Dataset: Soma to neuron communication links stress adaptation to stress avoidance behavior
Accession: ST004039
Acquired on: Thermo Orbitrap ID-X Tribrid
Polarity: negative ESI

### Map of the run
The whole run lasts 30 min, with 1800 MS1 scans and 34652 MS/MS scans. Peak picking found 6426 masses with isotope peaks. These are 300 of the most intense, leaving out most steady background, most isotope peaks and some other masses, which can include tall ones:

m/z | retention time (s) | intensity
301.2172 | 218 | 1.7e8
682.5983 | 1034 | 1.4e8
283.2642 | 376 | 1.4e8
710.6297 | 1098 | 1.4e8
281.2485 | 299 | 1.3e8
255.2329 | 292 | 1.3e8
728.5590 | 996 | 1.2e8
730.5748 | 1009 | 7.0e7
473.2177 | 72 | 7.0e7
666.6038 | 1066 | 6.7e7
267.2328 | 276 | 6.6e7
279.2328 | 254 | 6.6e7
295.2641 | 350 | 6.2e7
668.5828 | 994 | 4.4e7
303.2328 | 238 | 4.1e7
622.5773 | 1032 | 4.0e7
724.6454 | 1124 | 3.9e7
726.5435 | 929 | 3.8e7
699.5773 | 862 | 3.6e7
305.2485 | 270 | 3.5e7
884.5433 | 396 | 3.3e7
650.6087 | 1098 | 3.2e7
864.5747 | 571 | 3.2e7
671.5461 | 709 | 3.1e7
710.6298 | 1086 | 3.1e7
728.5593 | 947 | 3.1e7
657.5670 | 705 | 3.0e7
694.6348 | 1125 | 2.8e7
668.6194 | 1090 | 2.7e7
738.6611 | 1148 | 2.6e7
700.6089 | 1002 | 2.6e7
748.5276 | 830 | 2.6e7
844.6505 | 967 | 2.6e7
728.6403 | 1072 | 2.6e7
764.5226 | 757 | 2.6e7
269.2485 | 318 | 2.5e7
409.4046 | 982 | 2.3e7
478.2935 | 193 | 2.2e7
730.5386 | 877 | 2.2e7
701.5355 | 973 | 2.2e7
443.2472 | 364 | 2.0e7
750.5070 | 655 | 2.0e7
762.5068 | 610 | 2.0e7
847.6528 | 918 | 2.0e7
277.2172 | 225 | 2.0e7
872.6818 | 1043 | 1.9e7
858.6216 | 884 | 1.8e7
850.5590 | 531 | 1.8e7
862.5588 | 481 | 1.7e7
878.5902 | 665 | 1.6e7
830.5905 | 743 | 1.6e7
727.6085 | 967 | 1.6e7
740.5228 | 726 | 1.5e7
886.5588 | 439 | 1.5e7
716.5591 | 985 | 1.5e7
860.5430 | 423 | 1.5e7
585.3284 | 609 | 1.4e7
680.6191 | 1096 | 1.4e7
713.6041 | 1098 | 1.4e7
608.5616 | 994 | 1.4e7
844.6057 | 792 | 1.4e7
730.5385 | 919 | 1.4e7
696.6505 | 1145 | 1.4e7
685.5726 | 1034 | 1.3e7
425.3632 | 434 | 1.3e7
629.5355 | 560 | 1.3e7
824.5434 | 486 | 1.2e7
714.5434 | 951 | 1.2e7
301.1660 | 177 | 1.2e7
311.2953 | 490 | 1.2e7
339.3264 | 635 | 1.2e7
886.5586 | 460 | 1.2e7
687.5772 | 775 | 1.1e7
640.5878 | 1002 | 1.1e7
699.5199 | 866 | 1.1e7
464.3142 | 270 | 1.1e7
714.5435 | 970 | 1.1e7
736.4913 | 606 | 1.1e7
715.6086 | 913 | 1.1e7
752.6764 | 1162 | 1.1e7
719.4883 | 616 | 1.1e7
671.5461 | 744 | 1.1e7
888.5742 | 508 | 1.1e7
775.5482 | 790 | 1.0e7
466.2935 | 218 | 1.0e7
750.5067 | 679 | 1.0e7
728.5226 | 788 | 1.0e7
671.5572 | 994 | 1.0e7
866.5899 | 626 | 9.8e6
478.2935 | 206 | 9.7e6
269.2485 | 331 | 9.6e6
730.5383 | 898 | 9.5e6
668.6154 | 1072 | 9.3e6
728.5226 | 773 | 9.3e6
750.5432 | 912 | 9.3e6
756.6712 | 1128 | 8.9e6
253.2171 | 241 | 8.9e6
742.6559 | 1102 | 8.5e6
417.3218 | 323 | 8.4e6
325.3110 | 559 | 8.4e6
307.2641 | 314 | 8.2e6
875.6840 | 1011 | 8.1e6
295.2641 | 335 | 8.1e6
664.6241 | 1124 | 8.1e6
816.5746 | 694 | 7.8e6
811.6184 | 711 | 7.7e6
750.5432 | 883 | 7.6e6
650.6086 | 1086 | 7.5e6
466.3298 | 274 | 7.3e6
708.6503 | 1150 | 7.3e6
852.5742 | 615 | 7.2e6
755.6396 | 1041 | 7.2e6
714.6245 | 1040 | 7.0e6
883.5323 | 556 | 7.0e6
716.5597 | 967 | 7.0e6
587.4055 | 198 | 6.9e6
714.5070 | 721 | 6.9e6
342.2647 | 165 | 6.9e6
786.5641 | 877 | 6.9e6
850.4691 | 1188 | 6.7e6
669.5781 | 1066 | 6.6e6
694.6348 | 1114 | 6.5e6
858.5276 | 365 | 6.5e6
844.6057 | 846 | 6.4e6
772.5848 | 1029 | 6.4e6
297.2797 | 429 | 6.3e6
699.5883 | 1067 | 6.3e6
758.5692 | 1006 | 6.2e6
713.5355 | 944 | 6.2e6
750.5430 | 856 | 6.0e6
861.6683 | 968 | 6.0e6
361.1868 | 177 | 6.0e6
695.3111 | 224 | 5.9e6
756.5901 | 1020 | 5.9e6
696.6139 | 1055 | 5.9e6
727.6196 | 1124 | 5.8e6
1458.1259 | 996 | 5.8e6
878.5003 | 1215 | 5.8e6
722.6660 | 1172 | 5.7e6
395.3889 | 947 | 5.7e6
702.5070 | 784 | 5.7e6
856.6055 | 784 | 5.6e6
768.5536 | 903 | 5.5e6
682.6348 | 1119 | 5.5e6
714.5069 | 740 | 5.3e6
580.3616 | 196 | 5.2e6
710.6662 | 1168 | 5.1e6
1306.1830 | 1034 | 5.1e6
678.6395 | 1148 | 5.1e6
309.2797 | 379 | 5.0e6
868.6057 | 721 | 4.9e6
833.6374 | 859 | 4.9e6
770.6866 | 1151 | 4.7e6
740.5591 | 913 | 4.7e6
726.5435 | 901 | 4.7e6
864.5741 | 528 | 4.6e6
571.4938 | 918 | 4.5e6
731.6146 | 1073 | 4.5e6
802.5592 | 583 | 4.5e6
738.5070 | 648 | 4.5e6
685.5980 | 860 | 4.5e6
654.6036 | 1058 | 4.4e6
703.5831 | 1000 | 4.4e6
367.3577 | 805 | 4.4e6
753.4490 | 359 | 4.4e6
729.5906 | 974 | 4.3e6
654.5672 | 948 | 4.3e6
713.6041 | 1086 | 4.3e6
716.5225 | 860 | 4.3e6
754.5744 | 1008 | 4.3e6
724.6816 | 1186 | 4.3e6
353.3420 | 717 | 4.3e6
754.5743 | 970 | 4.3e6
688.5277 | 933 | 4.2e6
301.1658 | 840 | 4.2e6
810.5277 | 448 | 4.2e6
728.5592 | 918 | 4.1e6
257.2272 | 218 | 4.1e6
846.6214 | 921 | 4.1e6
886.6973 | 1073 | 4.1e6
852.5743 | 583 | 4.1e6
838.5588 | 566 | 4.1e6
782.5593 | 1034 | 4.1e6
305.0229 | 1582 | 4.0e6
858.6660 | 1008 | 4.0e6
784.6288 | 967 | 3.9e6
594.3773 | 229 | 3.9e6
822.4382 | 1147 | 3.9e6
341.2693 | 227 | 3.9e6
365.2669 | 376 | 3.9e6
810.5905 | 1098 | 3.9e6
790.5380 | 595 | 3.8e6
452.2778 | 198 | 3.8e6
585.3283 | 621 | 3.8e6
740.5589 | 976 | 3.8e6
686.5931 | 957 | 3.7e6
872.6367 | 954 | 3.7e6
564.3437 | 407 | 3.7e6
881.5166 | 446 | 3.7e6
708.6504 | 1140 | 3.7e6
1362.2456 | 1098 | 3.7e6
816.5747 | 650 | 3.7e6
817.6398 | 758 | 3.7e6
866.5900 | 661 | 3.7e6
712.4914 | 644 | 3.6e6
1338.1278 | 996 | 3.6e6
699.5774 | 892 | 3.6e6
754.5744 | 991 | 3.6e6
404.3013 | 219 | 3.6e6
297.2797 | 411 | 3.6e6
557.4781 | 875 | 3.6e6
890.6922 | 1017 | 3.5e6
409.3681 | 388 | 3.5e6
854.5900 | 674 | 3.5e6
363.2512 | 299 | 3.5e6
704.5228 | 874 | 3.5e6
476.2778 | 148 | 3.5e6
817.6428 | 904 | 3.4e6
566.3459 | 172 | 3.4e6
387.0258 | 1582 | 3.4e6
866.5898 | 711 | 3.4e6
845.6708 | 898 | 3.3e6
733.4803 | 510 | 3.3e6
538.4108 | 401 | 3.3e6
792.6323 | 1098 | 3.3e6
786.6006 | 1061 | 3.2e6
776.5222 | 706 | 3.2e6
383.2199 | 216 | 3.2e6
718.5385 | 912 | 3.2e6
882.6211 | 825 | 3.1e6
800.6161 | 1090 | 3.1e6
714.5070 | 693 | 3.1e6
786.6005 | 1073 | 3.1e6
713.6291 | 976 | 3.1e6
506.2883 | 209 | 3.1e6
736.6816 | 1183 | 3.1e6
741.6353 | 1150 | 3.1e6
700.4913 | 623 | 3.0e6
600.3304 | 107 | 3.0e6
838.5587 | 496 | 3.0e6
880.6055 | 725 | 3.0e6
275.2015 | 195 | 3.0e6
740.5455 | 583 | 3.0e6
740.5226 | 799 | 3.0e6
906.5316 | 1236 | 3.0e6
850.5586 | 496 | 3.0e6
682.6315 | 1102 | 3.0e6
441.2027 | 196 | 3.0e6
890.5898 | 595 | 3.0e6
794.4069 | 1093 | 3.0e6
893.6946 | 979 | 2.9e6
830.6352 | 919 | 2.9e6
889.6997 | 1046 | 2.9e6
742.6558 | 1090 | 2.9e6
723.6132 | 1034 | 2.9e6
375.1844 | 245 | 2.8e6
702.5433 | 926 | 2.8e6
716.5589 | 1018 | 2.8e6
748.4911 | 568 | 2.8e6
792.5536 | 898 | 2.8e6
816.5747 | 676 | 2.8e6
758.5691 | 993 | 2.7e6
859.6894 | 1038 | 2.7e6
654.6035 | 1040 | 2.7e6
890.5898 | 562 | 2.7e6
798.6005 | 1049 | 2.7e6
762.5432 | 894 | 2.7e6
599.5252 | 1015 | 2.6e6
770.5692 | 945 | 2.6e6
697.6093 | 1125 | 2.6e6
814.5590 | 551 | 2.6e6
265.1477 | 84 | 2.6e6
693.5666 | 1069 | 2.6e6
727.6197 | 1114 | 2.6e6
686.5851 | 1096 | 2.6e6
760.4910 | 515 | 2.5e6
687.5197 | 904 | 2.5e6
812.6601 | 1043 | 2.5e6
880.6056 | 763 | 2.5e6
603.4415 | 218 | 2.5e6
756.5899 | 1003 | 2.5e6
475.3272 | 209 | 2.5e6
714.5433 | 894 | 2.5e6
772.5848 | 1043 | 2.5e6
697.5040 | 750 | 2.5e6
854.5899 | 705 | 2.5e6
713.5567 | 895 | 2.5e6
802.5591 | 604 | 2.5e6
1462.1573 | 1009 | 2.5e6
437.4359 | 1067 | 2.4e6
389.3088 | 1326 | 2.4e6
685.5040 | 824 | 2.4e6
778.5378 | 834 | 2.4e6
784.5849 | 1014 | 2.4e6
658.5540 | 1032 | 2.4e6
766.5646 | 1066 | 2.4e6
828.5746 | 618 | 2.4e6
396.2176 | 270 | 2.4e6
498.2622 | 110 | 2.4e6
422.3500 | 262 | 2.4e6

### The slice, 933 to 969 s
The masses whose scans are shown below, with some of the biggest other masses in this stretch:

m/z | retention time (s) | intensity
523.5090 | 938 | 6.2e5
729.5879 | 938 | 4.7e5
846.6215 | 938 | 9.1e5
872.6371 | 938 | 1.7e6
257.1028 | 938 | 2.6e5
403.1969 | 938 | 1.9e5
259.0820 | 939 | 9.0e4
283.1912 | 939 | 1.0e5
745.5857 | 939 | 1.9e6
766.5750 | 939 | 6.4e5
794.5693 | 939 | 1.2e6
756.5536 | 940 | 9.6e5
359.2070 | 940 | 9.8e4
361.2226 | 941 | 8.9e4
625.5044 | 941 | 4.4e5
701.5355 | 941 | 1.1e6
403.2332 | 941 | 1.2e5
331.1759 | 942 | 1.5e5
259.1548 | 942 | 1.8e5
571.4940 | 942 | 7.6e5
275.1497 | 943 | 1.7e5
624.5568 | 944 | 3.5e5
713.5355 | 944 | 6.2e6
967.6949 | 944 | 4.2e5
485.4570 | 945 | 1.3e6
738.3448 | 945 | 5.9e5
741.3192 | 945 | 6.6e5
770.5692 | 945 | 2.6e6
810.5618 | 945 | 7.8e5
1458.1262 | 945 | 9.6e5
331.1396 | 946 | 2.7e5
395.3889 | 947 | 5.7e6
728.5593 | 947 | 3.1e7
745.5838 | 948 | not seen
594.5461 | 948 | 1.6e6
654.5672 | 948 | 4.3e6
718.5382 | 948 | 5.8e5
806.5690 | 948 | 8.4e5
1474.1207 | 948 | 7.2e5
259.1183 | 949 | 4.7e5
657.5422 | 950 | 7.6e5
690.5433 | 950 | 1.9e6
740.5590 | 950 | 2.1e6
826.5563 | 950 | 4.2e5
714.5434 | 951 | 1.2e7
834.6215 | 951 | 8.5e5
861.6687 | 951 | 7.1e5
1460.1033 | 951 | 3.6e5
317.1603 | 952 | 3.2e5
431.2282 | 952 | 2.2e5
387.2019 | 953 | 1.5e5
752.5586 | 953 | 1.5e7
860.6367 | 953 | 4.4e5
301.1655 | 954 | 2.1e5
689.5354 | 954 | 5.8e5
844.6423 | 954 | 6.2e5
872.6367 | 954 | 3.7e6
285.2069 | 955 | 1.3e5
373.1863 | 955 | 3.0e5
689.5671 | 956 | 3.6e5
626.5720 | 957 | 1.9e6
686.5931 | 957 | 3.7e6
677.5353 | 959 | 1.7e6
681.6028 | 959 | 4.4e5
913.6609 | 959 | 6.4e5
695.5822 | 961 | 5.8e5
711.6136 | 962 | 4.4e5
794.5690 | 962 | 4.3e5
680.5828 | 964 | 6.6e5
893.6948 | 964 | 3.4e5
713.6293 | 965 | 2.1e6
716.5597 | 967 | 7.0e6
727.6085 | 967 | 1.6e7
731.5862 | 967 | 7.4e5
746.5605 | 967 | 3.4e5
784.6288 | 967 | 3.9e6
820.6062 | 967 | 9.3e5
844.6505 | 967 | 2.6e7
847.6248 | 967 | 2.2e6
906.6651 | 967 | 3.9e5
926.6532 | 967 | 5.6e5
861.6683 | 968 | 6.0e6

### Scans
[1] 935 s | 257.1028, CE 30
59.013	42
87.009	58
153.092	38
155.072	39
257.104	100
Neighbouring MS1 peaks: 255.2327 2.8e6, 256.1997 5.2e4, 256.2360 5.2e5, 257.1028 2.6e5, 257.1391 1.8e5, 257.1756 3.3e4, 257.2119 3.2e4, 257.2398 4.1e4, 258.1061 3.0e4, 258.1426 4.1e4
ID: The ion is C12H17O6-.
Fragment ions: m/z 257.104 C12H17O6- (precursor); m/z 155.072 C8H11O3-; m/z 153.092 C9H13O2-; m/z 87.009 C3H3O3-; m/z 59.013 C2H3O2-

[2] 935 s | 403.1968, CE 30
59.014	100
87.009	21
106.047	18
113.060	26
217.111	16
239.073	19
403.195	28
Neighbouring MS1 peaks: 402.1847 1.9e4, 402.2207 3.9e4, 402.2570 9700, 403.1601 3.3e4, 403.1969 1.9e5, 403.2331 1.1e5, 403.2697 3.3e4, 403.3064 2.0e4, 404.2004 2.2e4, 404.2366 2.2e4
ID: The ion is C19H31O9-.
Fragment ions: m/z 403.195 C19H31O9- (precursor); m/z 113.060 C6H9O2-; m/z 87.009 C3H3O3-; m/z 59.014 C2H3O2-

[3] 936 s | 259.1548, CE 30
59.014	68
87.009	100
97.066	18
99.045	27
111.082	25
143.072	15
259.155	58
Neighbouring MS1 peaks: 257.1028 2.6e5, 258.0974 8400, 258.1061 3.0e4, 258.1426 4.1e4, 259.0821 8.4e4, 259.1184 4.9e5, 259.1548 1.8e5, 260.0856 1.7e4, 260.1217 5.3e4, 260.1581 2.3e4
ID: The ion is C13H23O5-.
Fragment ions: m/z 259.155 C13H23O5- (precursor); m/z 143.072 C7H11O3-; m/z 111.082 C7H11O-; m/z 99.045 C5H7O2-; m/z 97.066 C6H9O-; m/z 87.009 C3H3O3-; m/z 59.014 C2H3O2-

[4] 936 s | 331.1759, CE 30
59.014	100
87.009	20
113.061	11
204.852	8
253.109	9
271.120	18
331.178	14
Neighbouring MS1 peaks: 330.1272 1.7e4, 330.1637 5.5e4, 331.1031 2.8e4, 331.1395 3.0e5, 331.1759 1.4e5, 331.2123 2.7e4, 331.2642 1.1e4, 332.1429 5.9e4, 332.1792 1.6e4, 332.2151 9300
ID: The ion is C16H27O7-.
Fragment ions: m/z 331.178 C16H27O7- (precursor); m/z 253.109 C13H17O5-; m/z 113.061 C6H9O2-; m/z 87.009 C3H3O3-; m/z 59.014 C2H3O2-

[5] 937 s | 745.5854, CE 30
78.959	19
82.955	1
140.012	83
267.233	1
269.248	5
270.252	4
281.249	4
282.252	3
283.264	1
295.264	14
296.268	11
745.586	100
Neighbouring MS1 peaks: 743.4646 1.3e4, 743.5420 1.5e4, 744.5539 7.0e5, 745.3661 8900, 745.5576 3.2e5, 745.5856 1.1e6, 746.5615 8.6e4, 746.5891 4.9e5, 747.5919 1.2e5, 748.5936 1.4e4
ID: [M-H]- of PE-Cer 39:1;O3, C41H83N2O7P.
Fragment ions: m/z 745.586 C41H82N2O7P- (precursor); m/z 295.264 C19H35O2-; m/z 281.249 C18H33O2-; m/z 269.248 C17H33O2-; m/z 140.012 C2H7NO4P-; m/z 78.959 O3P-

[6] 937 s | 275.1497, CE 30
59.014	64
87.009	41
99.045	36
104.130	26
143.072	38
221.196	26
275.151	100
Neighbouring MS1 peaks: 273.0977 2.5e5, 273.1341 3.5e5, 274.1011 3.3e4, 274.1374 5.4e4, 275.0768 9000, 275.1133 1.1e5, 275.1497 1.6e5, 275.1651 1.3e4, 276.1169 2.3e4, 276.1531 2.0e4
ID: The ion is C13H23O6-.
Fragment ions: m/z 275.151 C13H23O6- (precursor); m/z 143.072 C7H11O3-; m/z 99.045 C5H7O2-; m/z 87.009 C3H3O3-; m/z 59.014 C2H3O2-

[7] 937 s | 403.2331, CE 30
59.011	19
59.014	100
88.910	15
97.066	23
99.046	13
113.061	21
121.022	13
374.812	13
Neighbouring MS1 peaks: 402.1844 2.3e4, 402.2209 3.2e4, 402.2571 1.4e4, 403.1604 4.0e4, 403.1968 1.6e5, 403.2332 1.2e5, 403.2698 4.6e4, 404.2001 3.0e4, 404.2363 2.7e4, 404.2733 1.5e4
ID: The ion is C20H35O8-.
Fragment ions: m/z 113.061 C6H9O2-; m/z 99.046 C5H7O2-; m/z 97.066 C6H9O-; m/z 59.014 C2H3O2-

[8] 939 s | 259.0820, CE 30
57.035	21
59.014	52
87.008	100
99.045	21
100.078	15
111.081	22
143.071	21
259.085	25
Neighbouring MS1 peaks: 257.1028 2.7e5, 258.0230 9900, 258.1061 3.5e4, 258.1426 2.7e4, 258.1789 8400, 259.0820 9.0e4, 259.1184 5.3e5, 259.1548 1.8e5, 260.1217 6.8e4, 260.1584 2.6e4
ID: The ion is C11H15O7-.
Fragment ions: m/z 259.085 C11H15O7- (precursor); m/z 143.071 C7H11O3-; m/z 111.081 C7H11O-; m/z 99.045 C5H7O2-; m/z 87.008 C3H3O3-; m/z 59.014 C2H3O2-; m/z 57.035 C3H5O-

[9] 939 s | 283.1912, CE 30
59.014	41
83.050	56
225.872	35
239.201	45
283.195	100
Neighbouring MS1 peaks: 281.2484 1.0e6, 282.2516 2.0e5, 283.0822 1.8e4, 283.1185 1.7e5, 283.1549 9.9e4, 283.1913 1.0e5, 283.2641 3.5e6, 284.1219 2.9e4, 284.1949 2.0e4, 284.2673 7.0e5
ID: The ion is C16H27O4-.
Fragment ions: m/z 239.201 C15H27O2- (CO2 lost); m/z 83.050 C5H7O-; m/z 59.014 C2H3O2-

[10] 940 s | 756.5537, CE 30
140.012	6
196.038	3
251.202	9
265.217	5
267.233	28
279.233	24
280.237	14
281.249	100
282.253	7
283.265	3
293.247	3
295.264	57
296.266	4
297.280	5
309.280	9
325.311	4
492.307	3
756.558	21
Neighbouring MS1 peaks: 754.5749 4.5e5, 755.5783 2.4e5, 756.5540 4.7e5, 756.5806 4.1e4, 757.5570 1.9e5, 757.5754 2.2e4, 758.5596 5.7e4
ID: Lipid: PE 18:1_19:1 (C42H80NO8P, [M-H]-).
Fragment ions: m/z 756.558 C42H79NO8P- (precursor); m/z 309.280 C20H37O2-; m/z 297.280 C19H37O2-; m/z 295.264 C19H35O2-; m/z 281.249 C18H33O2-; m/z 279.233 C18H31O2-; m/z 267.233 C17H31O2-; m/z 265.217 C17H29O2-; m/z 251.202 C16H27O2-; m/z 140.012 C2H7NO4P-

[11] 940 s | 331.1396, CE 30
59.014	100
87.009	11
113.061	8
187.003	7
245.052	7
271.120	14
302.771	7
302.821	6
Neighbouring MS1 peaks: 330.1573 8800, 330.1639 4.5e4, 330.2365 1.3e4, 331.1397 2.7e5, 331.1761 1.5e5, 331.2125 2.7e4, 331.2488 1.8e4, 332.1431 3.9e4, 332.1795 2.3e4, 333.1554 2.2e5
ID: The ion is C15H23O8-.
Fragment ions: m/z 113.061 C6H9O2-; m/z 87.009 C3H3O3-; m/z 59.014 C2H3O2-

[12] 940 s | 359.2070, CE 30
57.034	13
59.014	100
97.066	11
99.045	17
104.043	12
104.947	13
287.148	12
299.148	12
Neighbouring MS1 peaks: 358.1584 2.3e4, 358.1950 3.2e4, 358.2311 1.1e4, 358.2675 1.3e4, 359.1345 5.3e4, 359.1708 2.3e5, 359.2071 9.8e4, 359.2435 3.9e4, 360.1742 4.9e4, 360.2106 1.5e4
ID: The ion is C18H31O7-.
Fragment ions: m/z 99.045 C5H7O2-; m/z 97.066 C6H9O-; m/z 59.014 C2H3O2-; m/z 57.034 C3H5O-

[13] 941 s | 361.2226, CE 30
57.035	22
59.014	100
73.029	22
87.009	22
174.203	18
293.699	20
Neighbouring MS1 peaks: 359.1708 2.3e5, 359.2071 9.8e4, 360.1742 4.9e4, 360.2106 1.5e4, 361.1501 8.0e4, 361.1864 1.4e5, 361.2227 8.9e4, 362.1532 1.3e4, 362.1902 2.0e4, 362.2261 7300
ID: The ion is C18H33O7-.
Fragment ions: m/z 87.009 C3H3O3-; m/z 73.029 C3H5O2-; m/z 59.014 C2H3O2-; m/z 57.035 C3H5O-

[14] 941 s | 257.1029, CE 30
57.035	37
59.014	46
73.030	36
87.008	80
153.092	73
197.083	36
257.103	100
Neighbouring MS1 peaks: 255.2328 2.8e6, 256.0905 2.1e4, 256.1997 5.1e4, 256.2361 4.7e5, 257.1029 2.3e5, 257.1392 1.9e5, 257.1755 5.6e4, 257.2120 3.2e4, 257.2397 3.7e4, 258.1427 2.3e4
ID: The ion is C12H17O6-.
Fragment ions: m/z 257.103 C12H17O6- (precursor); m/z 153.092 C9H13O2-; m/z 87.008 C3H3O3-; m/z 59.014 C2H3O2-; m/z 57.035 C3H5O-

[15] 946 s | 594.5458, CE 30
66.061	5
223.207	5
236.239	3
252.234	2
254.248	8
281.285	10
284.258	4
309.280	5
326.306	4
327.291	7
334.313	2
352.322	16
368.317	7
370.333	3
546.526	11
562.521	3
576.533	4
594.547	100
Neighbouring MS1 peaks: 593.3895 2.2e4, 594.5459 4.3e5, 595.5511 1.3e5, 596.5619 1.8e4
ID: The ion is C37H72NO4-.
Fragment ions: m/z 594.547 C37H72NO4- (precursor); m/z 562.521 C36H68NO3- (CH4O lost); m/z 546.526 C36H68NO2- (CH4O2 lost); m/z 370.333 C22H44NO3-; m/z 368.317 C22H42NO3-; m/z 352.322 C22H42NO2-; m/z 327.291 C20H39O3-; m/z 326.306 C20H40NO2-; m/z 309.280 C20H37O2-; m/z 281.285 C19H37O-; m/z 254.248 C16H32NO-; m/z 252.234 C16H30NO-; m/z 236.239 C16H30N-; m/z 223.207 C15H27O-

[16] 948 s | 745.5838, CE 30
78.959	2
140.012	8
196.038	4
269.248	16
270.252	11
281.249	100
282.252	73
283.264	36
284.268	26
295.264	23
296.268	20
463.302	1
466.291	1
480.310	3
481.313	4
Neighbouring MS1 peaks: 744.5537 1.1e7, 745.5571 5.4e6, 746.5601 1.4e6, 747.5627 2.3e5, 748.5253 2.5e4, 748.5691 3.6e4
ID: Probably PE-Cer 39:1;O3, C41H83N2O7P, as [M-H]-. A better scan would help confirm this.
Fragment ions: m/z 295.264 C19H35O2-; m/z 283.264 C18H35O2-; m/z 281.249 C18H33O2-; m/z 269.248 C17H33O2-; m/z 196.038 C5H11NO5P-; m/z 140.012 C2H7NO4P-

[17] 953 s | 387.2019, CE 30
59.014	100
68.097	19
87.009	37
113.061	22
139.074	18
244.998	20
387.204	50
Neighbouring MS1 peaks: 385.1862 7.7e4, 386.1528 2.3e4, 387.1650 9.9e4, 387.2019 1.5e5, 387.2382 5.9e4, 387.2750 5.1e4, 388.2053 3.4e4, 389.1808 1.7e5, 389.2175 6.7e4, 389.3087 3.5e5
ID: The ion is C19H31O8-.
Fragment ions: m/z 387.204 C19H31O8- (precursor); m/z 113.061 C6H9O2-; m/z 87.009 C3H3O3-; m/z 59.014 C2H3O2-

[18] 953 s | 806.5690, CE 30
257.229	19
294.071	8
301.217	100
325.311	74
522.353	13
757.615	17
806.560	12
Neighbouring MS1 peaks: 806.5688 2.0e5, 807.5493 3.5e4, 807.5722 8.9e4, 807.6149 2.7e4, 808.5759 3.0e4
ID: Likely formula C46H82NO8P ([M-H]-, ion C46H81NO8P-). Likely class: Glycerophospholipids.
Fragment ions: m/z 325.311 C21H41O2-; m/z 301.217 C20H29O2-

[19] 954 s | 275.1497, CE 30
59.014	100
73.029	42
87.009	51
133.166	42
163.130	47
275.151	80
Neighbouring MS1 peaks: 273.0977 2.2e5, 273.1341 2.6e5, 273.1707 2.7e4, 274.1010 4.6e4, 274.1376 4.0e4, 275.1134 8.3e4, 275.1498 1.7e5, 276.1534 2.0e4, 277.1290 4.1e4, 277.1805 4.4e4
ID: The ion is C13H23O6-.
Fragment ions: m/z 275.151 C13H23O6- (precursor); m/z 87.009 C3H3O3-; m/z 73.029 C3H5O2-; m/z 59.014 C2H3O2-

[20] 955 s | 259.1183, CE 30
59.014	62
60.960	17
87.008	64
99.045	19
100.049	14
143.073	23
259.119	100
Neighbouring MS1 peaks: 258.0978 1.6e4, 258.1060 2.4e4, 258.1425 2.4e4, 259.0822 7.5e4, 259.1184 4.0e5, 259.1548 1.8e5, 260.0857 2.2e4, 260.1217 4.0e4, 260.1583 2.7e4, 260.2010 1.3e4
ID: The ion is C12H19O6-.
Fragment ions: m/z 259.119 C12H19O6- (precursor); m/z 99.045 C5H7O2-; m/z 87.008 C3H3O3-; m/z 59.014 C2H3O2-

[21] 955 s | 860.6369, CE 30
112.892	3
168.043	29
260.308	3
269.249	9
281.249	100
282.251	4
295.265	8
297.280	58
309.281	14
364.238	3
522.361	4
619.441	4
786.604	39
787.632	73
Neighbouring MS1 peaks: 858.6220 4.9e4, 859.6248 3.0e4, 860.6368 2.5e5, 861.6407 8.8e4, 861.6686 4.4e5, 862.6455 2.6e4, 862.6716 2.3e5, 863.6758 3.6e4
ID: phosphatidylcholine; PC 18:1_19:0; C45H88NO8P; [M+CH3COO]-.
Fragment ions: m/z 786.604 C44H85NO8P- (C3H6O2 lost); m/z 297.280 C19H37O2-; m/z 295.265 C19H35O2-; m/z 281.249 C18H33O2-; m/z 269.249 C17H33O2-; m/z 168.043 C4H11NO4P-

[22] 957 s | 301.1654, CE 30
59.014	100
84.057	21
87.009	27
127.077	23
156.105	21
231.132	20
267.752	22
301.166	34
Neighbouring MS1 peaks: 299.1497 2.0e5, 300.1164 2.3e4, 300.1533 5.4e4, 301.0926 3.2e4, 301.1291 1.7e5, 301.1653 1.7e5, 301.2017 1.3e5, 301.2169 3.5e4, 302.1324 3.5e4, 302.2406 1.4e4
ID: The ion is C15H25O6-.
Fragment ions: m/z 301.166 C15H25O6- (precursor); m/z 127.077 C7H11O2-; m/z 87.009 C3H3O3-; m/z 59.014 C2H3O2-

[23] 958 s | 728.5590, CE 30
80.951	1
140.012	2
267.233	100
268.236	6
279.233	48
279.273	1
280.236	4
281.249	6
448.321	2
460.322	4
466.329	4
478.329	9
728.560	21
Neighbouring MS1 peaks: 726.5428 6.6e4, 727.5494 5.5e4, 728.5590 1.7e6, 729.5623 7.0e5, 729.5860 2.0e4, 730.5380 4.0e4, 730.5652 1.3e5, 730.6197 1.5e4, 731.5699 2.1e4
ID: Likely formula C41H80NO7P ([M-H]-, ion C41H79NO7P-).
Fragment ions: m/z 728.560 C41H79NO7P- (precursor); m/z 478.329 C24H49NO6P-; m/z 281.249 C18H33O2-; m/z 279.233 C18H31O2-; m/z 267.233 C17H31O2-

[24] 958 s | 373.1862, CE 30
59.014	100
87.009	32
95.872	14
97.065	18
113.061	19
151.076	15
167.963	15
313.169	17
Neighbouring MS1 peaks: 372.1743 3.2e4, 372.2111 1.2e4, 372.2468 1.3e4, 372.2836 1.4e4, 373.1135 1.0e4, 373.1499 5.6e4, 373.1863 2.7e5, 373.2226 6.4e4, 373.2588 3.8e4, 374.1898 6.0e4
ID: The ion is C18H29O8-.
Fragment ions: m/z 151.076 C9H11O2-; m/z 113.061 C6H9O2-; m/z 97.065 C6H9O-; m/z 87.009 C3H3O3-; m/z 59.014 C2H3O2-

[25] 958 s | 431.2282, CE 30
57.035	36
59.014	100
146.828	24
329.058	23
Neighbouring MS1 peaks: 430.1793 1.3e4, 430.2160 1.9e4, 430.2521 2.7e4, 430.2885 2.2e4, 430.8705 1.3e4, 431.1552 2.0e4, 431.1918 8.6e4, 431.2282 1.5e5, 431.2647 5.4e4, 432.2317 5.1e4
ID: The ion is C21H35O9-.
Fragment ions: m/z 59.014 C2H3O2-; m/z 57.035 C3H5O-

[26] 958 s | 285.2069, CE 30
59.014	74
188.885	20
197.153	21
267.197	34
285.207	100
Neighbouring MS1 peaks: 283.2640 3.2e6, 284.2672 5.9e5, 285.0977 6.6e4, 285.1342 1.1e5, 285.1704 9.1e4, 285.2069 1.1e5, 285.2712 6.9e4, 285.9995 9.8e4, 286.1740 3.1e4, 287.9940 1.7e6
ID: The ion is C16H29O4-.
Fragment ions: m/z 285.207 C16H29O4- (precursor); m/z 267.197 C16H27O3- (H2O lost); m/z 59.014 C2H3O2-

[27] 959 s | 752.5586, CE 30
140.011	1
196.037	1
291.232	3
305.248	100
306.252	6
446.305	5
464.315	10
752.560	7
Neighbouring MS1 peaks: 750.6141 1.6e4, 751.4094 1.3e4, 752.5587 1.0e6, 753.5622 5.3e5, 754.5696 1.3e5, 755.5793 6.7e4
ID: The ion is C43H79NO7P-. Likely class: Glycerophospholipids.
Fragment ions: m/z 752.560 C43H79NO7P- (precursor); m/z 464.315 C23H47NO6P-; m/z 446.305 C23H45NO5P-; m/z 305.248 C20H33O2-

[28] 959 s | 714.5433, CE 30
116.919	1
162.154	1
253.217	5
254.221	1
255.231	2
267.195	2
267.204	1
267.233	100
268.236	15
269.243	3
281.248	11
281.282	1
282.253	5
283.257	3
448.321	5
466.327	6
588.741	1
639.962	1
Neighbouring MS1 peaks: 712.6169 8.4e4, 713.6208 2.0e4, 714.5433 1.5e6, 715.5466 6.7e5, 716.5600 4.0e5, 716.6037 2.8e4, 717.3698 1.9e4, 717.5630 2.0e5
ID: Likely formula C40H78NO7P ([M-H]-, ion C40H77NO7P-). Likely class: Glycerophospholipids.
Fragment ions: m/z 281.248 C18H33O2-; m/z 267.233 C17H31O2-; m/z 253.217 C16H29O2-

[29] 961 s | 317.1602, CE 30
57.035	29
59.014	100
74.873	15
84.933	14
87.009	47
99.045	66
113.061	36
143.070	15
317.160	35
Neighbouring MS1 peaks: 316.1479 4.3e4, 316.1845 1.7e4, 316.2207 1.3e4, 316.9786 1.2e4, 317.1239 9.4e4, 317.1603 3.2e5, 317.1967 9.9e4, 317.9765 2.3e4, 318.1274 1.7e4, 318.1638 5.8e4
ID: The ion is C15H25O7-.
Fragment ions: m/z 317.160 C15H25O7- (precursor); m/z 113.061 C6H9O2-; m/z 99.045 C5H7O2-; m/z 87.009 C3H3O3-; m/z 59.014 C2H3O2-; m/z 57.035 C3H5O-

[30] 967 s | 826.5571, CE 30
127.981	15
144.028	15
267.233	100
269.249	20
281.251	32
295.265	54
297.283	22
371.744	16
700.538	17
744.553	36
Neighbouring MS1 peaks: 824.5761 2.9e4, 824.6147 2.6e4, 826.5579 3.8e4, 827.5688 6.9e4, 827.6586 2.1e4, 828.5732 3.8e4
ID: Tentative composition C43H82NNaO10P-. Another ion of the same compound would help confirm this.
Fragment ions: m/z 295.265 C19H35O2-; m/z 267.233 C17H31O2-; m/z 144.028 C3H7NNaO4-

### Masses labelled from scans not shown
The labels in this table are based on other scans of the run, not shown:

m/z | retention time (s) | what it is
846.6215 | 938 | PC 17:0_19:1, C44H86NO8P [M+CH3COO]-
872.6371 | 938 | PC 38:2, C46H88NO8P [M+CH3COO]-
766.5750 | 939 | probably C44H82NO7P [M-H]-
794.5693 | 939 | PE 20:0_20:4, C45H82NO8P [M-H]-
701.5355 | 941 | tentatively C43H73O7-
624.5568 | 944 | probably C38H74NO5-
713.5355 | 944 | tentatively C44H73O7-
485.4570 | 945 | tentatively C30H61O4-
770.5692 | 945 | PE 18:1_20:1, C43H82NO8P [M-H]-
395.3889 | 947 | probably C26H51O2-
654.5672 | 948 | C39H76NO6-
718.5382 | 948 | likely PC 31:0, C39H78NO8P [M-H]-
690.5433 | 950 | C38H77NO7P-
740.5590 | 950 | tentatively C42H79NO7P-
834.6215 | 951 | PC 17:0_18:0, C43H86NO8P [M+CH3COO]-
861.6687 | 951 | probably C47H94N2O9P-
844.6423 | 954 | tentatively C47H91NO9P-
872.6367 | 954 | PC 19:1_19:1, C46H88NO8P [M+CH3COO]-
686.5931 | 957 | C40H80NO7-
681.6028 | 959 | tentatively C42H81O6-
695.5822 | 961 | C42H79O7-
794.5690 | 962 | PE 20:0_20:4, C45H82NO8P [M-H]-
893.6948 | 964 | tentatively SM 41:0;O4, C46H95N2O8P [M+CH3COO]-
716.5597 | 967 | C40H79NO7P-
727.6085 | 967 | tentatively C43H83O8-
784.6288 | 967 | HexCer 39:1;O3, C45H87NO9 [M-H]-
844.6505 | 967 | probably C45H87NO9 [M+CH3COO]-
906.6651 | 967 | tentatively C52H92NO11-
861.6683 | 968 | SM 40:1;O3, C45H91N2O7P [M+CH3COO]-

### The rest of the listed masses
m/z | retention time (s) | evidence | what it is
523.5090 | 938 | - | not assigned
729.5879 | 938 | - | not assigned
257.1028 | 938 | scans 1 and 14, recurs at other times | C12H17O6- (perhaps background, or a peak's tail)
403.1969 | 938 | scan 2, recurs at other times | C19H31O9- (perhaps background, or a peak's tail)
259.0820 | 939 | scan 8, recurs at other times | C11H15O7- (perhaps background, or a peak's tail)
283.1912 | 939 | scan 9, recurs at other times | C16H27O4- (perhaps background, or a peak's tail)
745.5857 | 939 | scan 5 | PE-Cer 39:1;O3, C41H83N2O7P [M-H]-
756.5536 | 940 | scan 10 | PE 18:1_19:1, C42H80NO8P [M-H]-
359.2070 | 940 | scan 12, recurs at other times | C18H31O7- (perhaps background, or a peak's tail)
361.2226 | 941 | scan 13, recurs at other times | C18H33O7- (perhaps background, or a peak's tail)
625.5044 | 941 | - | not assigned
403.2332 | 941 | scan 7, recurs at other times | C20H35O8- (perhaps background, or a peak's tail)
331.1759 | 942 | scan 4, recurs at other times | C16H27O7- (perhaps background, or a peak's tail)
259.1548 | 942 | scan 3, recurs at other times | C13H23O5- (perhaps background, or a peak's tail)
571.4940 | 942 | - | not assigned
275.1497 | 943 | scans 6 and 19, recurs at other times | C13H23O6- (perhaps background, or a peak's tail)
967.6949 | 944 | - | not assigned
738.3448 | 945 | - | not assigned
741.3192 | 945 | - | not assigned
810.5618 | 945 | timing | probably [M-H+CH3COONa]- of the molecule that gives 728.5593 (C41H80NO7P)
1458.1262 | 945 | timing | probably [2M-H]- of the molecule that gives 728.5593 (C41H80NO7P)
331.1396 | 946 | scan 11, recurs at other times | C15H23O8- (perhaps background, or a peak's tail)
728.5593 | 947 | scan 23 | probably C41H80NO7P [M-H]-
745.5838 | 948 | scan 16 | likely PE-Cer 39:1;O3, C41H83N2O7P [M-H]- (not in the survey scan, so doubtful)
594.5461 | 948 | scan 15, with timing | probably [M-H]- of the molecule that gives 654.5672 (C37H73NO4)
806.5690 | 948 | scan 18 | probably C46H82NO8P [M-H]-
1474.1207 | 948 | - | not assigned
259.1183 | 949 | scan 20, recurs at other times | C12H19O6- (perhaps background, or a peak's tail)
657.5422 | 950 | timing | probably [M+NO3]- of the molecule that gives 654.5672 (C37H73NO4)
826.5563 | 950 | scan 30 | tentatively C43H82NNaO10P-
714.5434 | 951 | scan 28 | probably C40H78NO7P [M-H]-
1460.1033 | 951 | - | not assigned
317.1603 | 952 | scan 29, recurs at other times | C15H25O7- (perhaps background, or a peak's tail)
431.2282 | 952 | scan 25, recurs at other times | C21H35O9- (perhaps background, or a peak's tail)
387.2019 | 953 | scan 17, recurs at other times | C19H31O8- (perhaps background, or a peak's tail)
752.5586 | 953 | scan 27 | C43H79NO7P-
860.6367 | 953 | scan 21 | PC 18:1_19:0, C45H88NO8P [M+CH3COO]-
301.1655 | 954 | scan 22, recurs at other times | C15H25O6- (perhaps background, or a peak's tail)
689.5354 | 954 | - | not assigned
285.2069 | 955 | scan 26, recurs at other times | C16H29O4- (perhaps background, or a peak's tail)
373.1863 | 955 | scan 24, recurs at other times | C18H29O8- (perhaps background, or a peak's tail)
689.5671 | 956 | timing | probably [M+NO3]- of the molecule that gives 686.5931 (C38H77NO5)
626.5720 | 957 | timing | probably [M-H]- of the molecule that gives 686.5931 (C38H77NO5)
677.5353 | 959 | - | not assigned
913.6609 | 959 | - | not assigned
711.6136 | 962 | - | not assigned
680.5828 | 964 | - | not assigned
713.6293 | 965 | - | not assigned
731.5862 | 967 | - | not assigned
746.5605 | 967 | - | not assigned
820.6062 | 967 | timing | probably [M+Cl]- of the molecule that gives 784.6288 (HexCer 39:1;O3)
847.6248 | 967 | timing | probably [M+NO3]- of the molecule that gives 784.6288 (HexCer 39:1;O3)
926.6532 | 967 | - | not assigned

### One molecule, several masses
- At 947 s, 3 masses probably come from one molecule, C41H80NO7P: 728.5593 [M-H]-, 810.5618 [M-H+CH3COONa]- and 1458.1262 [2M-H]-.
- At 948 s, 3 masses probably come from one molecule, C37H73NO4: 654.5672 [M+CH3COO]-, 594.5461 [M-H]- and 657.5422 [M+NO3]-.
- At 957 s, 3 masses probably come from one molecule, C38H77NO5: 686.5931 [M+CH3COO]-, 626.5720 [M-H]- and 689.5671 [M+NO3]-.
- At 967 s, 3 masses probably come from one molecule, HexCer 39:1;O3 (C45H87NO9): 784.6288 [M-H]-, 820.6062 [M+Cl]- and 847.6248 [M+NO3]-.